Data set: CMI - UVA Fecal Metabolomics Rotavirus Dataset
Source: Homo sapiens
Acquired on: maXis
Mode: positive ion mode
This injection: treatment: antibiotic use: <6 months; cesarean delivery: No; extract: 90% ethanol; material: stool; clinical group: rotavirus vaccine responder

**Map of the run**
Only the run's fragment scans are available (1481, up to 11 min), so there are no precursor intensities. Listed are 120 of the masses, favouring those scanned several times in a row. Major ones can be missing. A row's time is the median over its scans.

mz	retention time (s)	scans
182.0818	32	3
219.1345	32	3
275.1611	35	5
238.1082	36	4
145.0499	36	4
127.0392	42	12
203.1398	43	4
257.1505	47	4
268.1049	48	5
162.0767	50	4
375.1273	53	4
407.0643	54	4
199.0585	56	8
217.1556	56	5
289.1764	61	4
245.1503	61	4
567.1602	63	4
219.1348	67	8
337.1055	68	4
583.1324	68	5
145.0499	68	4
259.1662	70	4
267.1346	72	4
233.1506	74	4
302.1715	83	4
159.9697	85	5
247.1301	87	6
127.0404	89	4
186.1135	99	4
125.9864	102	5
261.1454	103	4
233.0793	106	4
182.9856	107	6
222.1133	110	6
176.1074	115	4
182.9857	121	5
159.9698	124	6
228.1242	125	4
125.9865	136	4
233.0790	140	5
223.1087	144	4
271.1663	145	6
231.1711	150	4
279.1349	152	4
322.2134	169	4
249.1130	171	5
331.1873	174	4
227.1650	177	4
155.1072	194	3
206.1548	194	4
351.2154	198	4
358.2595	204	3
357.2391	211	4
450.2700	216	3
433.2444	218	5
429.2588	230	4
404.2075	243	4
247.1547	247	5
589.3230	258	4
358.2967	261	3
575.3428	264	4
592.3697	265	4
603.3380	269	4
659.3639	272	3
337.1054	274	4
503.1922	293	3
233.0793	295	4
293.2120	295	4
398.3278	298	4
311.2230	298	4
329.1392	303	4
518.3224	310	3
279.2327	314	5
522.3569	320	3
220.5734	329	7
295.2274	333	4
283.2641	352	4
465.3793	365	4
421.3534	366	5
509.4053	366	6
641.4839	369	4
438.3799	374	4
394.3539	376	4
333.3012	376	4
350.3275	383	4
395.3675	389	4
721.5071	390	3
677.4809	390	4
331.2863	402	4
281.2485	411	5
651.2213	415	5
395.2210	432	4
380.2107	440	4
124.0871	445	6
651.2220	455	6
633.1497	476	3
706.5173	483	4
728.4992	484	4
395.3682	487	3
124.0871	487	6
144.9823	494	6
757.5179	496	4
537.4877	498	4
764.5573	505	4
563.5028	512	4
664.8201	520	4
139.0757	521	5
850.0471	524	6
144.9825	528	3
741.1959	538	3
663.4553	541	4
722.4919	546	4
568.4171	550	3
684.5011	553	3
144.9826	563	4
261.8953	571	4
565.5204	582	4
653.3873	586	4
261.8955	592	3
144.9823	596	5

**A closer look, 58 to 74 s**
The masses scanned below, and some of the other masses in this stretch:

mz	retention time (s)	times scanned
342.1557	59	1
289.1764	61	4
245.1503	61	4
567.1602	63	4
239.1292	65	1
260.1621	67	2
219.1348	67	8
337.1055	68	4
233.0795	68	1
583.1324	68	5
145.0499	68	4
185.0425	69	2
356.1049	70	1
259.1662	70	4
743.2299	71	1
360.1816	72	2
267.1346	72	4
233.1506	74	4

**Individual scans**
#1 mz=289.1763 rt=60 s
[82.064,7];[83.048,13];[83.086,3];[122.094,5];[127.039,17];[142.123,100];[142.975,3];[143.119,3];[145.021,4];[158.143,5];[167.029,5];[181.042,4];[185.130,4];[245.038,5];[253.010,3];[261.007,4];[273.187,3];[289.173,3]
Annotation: Fragments with one fitting formula: 142.123 C8H16NO+, 127.039 C6H7O3+. Tentative formulas, best first: C13H25N2O5+ 0.14.

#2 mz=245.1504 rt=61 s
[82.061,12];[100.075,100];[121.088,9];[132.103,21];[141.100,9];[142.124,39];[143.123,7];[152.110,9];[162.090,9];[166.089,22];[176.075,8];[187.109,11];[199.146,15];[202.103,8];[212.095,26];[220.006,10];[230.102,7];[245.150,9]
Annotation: Ion C11H21N2O4+, likely [M+H]+ of C11H20N2O4; structure open. Likely class: Carboxylic acids and derivatives.
Fragment ions:
- 245.150 C11H21N2O4+ precursor
- 187.109 C8H15N2O3+ loss of C3H6O
- 142.124 C8H16NO+
- 132.103 C6H14NO2+
- 100.075 C5H10NO+

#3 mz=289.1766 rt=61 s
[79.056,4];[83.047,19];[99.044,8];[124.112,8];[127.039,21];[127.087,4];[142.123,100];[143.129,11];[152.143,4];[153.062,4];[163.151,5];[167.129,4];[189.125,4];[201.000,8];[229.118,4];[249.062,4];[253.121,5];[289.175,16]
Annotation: Ion formula probably C13H25N2O5+.
Fragment ions:
- 289.175 C13H25N2O5+ precursor
- 229.118 C10H17N2O4+ loss of C3H8O
- 152.143 C10H18N+
- 142.123 C8H16NO+
- 127.087 C6H11N2O+
- 127.039 C6H7O3+
- 124.112 C8H14N+
- 99.044 C5H7O2+

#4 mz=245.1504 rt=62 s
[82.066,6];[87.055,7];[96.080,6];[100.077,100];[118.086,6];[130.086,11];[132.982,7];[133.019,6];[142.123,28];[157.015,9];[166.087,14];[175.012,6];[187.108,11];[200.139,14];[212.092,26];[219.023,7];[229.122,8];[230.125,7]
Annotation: Ion C11H21N2O4+, likely [M+H]+ of C11H20N2O4; structure open. Likely class: Carboxylic acids and derivatives.
Fragment ions:
- 187.108 C8H15N2O3+ loss of C3H6O
- 166.087 C9H12NO2+
- 142.123 C8H16NO+
- 130.086 C6H12NO2+
- 118.086 C5H12NO2+
- 100.077 C5H10NO+
- 87.055 C3H7N2O+
- 82.066 C5H8N+

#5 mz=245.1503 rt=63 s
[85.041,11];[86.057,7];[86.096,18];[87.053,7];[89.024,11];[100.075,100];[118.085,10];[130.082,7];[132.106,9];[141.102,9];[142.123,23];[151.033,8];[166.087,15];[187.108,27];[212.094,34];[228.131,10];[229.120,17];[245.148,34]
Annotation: Composition C11H21N2O4+; not identified further. Likely class: Carboxylic acids and derivatives.
Fragment ions:
- 245.148 C11H21N2O4+ precursor
- 229.120 C10H17N2O4+ loss of CH4
- 187.108 C8H15N2O3+ loss of C3H6O
- 166.087 C9H12NO2+
- 142.123 C8H16NO+
- 141.102 C7H13N2O+
- 100.075 C5H10NO+
- 89.024 C3H5O3+
- 86.096 C5H12N+

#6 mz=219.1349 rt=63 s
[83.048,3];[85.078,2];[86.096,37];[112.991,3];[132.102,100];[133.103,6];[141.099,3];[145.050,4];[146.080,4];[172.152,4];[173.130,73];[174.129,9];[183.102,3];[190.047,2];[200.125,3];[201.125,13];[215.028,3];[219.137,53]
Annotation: Mass differences fit H2O to 201.125, CH2O2 to 173.130. Fragments with one fitting formula: 86.096 C5H12N+. Commonly read as 86.096 (leucine or isoleucine immonium), though other structures fit.

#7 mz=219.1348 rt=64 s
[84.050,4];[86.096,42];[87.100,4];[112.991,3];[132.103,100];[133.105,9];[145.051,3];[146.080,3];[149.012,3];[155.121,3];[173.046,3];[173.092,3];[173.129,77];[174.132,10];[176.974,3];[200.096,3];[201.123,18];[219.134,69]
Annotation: Tentatively Serylleucine, CC(C)CC(NC(=O)C(N)CO)C(=O)O or a related isomer (C9H18N2O4, [M+H]+). Likely class: Carboxylic acids and derivatives.
Fragment ions:
- 219.134 C9H19N2O4+ precursor
- 201.123 C9H17N2O3+ loss of H2O
- 173.129 C8H17N2O2+ loss of CH2O2
- 132.103 C6H14NO2+ loss of C3H5NO2
- 86.096 C5H12N+

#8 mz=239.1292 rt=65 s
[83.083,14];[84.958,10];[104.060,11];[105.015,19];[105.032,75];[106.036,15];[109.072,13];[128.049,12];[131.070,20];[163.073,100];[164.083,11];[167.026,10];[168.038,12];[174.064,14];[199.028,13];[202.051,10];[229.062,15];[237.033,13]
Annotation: Composition C13H19O4+; not identified further. This scan alone may not settle the call. Much of the strong signal is not assigned to this ion.

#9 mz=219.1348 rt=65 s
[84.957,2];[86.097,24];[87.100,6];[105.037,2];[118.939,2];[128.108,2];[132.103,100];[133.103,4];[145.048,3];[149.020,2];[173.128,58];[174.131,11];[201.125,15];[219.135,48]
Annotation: Tentatively Serylleucine, CC(C)CC(NC(=O)C(N)CO)C(=O)O or a related isomer (C9H18N2O4, [M+H]+). Likely class: Carboxylic acids and derivatives.
Fragment ions:
- 219.135 C9H19N2O4+ precursor
- 201.125 C9H17N2O3+ loss of H2O
- 173.128 C8H17N2O2+ loss of CH2O2
- 132.103 C6H14NO2+ loss of C3H5NO2
- 86.097 C5H12N+

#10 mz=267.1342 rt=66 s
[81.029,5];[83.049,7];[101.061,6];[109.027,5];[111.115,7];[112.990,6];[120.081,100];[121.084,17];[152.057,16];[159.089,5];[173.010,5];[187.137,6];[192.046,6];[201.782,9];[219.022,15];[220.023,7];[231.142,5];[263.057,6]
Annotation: Ion formula probably C13H19N2O4+. Possibly formed in the source.
Fragment ions:
- 120.081 C8H10N+
- 83.049 C5H7O+

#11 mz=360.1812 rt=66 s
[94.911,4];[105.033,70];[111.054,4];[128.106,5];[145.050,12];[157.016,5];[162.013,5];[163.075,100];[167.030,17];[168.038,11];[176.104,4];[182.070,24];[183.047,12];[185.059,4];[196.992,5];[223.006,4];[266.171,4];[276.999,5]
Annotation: Composition C20H26NO5+; not identified further. Likely class: Benzene and substituted derivatives.
Fragment ions:
- 163.075 C10H11O2+
- 145.050 C6H9O4+
- 128.106 C7H14NO+
- 105.033 C7H5O+

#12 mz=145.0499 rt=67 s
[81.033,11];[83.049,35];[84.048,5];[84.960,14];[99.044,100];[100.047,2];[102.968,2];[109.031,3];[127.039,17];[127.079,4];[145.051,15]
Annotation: Composition C6H9O4+; not identified further.
Fragment ions:
- 145.051 C6H9O4+ precursor
- 127.039 C6H7O3+ loss of H2O
- 99.044 C5H7O2+ loss of CH2O2
- 83.049 C5H7O+ loss of CH2O3
- 81.033 C5H5O+ loss of CH2O2 + H2O

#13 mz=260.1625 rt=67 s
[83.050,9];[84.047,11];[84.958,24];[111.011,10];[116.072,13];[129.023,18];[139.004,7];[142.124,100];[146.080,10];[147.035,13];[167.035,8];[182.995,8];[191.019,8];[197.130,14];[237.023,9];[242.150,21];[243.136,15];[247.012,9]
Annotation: Ion formula probably C11H22N3O4+. This scan alone may not settle the call.
Fragment ions:
- 242.150 C11H20N3O3+ loss of H2O
- 142.124 C8H16NO+
- 83.050 C5H7O+

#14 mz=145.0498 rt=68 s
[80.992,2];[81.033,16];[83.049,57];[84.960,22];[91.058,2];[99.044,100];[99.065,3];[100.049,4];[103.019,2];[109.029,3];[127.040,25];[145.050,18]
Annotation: Composition C6H9O4+; not identified further.
Fragment ions:
- 145.050 C6H9O4+ precursor
- 127.040 C6H7O3+ loss of H2O
- 99.044 C5H7O2+ loss of CH2O2
- 83.049 C5H7O+ loss of CH2O3
- 81.033 C5H5O+ loss of CH2O2 + H2O

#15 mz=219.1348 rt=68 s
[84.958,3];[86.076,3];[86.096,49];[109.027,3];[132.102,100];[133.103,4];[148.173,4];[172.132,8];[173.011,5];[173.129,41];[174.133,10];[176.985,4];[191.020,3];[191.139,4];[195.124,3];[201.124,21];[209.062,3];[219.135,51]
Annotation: Tentatively Serylleucine, CC(C)CC(NC(=O)C(N)CO)C(=O)O or a related isomer (C9H18N2O4, [M+H]+). Likely class: Carboxylic acids and derivatives.
Fragment ions:
- 219.135 C9H19N2O4+ precursor
- 201.124 C9H17N2O3+ loss of H2O
- 191.139 C8H19N2O3+ loss of CO
- 173.129 C8H17N2O2+ loss of CH2O2
- 132.102 C6H14NO2+ loss of C3H5NO2
- 86.096 C5H12N+

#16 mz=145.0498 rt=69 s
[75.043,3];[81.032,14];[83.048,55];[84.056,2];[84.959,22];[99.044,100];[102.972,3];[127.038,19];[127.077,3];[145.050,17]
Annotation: Composition C6H9O4+; not identified further. This scan alone may not settle the call.

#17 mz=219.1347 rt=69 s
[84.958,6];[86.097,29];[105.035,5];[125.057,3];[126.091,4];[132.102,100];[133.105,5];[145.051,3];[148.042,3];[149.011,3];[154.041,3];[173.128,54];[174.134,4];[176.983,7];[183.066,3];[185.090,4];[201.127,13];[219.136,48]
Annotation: Ion C9H19N2O4+, likely [M+H]+ of C9H18N2O4; structure open. Likely class: Carboxylic acids and derivatives. This scan alone may not settle the call.
Fragment ions:
- 219.136 C9H19N2O4+ precursor
- 173.128 C8H17N2O2+ loss of CH2O2
- 132.102 C6H14NO2+ loss of C3H5NO2
- 126.091 C7H12NO+ loss of C2H7NO3
- 86.097 C5H12N+
Structure candidates for C9H18N2O4 [M+H]+, most likely first:
- 39% Serylleucine, CC(C)CC(NC(=O)C(N)CO)C(=O)O
- 13% Ser-Ile, CCC(C)C(NC(=O)C(N)CO)C(=O)O
- 5% CC(C)CC(NC(=O)C(O)CN)C(=O)O
- 43% other

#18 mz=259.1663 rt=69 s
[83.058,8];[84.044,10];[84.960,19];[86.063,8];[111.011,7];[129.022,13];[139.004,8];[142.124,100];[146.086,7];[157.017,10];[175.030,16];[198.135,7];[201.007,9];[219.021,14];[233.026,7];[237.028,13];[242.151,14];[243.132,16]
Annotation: Ion C12H23N2O4+, likely [M+H]+ of C12H22N2O4; structure open. This scan alone may not settle the call.
Fragment ions:
- 142.124 C8H16NO+
- 84.044 C4H6NO+

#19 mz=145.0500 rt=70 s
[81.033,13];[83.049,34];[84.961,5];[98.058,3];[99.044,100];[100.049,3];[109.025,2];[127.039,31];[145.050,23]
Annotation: Composition C6H9O4+; not identified further.
Fragment ions:
- 145.050 C6H9O4+ precursor
- 127.039 C6H7O3+ loss of H2O
- 99.044 C5H7O2+ loss of CH2O2
- 83.049 C5H7O+ loss of CH2O3
- 81.033 C5H5O+ loss of CH2O2 + H2O

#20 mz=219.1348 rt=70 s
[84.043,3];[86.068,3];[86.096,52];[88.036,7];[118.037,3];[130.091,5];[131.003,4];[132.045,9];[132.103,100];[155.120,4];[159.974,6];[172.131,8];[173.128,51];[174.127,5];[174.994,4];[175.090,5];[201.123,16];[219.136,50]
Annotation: Tentatively Serylleucine, CC(C)CC(NC(=O)C(N)CO)C(=O)O or a related isomer (C9H18N2O4, [M+H]+). Likely class: Carboxylic acids and derivatives.
Fragment ions:
- 219.136 C9H19N2O4+ precursor
- 201.123 C9H17N2O3+ loss of H2O
- 173.128 C8H17N2O2+ loss of CH2O2
- 132.103 C6H14NO2+ loss of C3H5NO2
- 86.096 C5H12N+

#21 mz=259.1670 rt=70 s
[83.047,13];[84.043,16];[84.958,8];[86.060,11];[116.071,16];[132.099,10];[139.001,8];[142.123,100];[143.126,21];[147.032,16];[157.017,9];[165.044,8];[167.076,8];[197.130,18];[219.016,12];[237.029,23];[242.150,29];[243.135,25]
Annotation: Ion C12H23N2O4+, likely [M+H]+ of C12H22N2O4; structure open. This scan alone may not settle the call.
Fragment ions:
- 243.135 C11H19N2O4+ loss of CH4
- 197.130 C10H17N2O2+ loss of C2H6O2
- 142.123 C8H16NO+
- 116.071 C5H10NO2+
- 86.060 C4H8NO+

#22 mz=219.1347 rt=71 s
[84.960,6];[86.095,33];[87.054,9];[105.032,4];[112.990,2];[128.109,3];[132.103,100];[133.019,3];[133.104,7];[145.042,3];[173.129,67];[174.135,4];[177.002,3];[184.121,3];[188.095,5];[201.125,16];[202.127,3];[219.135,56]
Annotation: Tentatively Serylleucine, CC(C)CC(NC(=O)C(N)CO)C(=O)O or a related isomer (C9H18N2O4, [M+H]+). Likely class: Carboxylic acids and derivatives. This scan alone may not settle the call.
Fragment ions:
- 219.135 C9H19N2O4+ precursor
- 173.129 C8H17N2O2+ loss of CH2O2
- 132.103 C6H14NO2+ loss of C3H5NO2
Structure candidates for C9H18N2O4 [M+H]+, most likely first:
- 39% Serylleucine, CC(C)CC(NC(=O)C(N)CO)C(=O)O
- 4% CC(C)CC(NC(=O)C(O)CN)C(=O)O
- 57% other

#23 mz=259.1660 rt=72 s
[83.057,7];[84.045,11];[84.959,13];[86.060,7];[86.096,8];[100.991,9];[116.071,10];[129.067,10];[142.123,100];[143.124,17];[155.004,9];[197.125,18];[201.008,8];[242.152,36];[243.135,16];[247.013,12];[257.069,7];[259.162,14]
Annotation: Ion C12H23N2O4+, likely [M+H]+ of C12H22N2O4; structure open.
Fragment ions:
- 243.135 C11H19N2O4+ loss of CH4
- 142.123 C8H16NO+
- 116.071 C5H10NO2+
- 86.096 C5H12N+
- 86.060 C4H8NO+
- 84.045 C4H6NO+

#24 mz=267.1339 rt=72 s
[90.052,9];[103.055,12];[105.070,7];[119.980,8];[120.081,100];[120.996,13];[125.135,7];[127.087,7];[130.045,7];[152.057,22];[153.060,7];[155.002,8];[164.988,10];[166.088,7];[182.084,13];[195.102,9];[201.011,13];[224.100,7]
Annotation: Fragments with one fitting formula: 127.087 C6H11N2O+, 120.081 C8H10N+, 105.070 C8H9+, 103.055 C8H7+. Commonly read as 120.081 (phenylalanine immonium), though other structures fit.

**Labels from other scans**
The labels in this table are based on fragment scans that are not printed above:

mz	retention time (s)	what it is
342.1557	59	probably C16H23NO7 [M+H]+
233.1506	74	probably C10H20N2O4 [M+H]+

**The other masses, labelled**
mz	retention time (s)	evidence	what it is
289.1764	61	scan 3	tentatively C13H25N2O5+
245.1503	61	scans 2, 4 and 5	probably C11H20N2O4 [M+H]+
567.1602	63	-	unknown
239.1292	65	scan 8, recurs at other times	probably C13H19O4+ (the spectrum may be mixed) (perhaps background, or a peak's tail)
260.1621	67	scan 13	tentatively C11H22N3O4+
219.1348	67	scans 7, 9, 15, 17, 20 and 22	tentatively Serylleucine or an isomer, C9H18N2O4 [M+H]+
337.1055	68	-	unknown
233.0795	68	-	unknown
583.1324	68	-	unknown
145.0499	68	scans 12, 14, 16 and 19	C6H9O4+
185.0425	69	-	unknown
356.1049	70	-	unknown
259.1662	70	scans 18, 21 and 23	probably C12H22N2O4 [M+H]+
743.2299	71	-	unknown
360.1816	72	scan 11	C20H26NO5+
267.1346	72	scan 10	tentatively C13H19N2O4+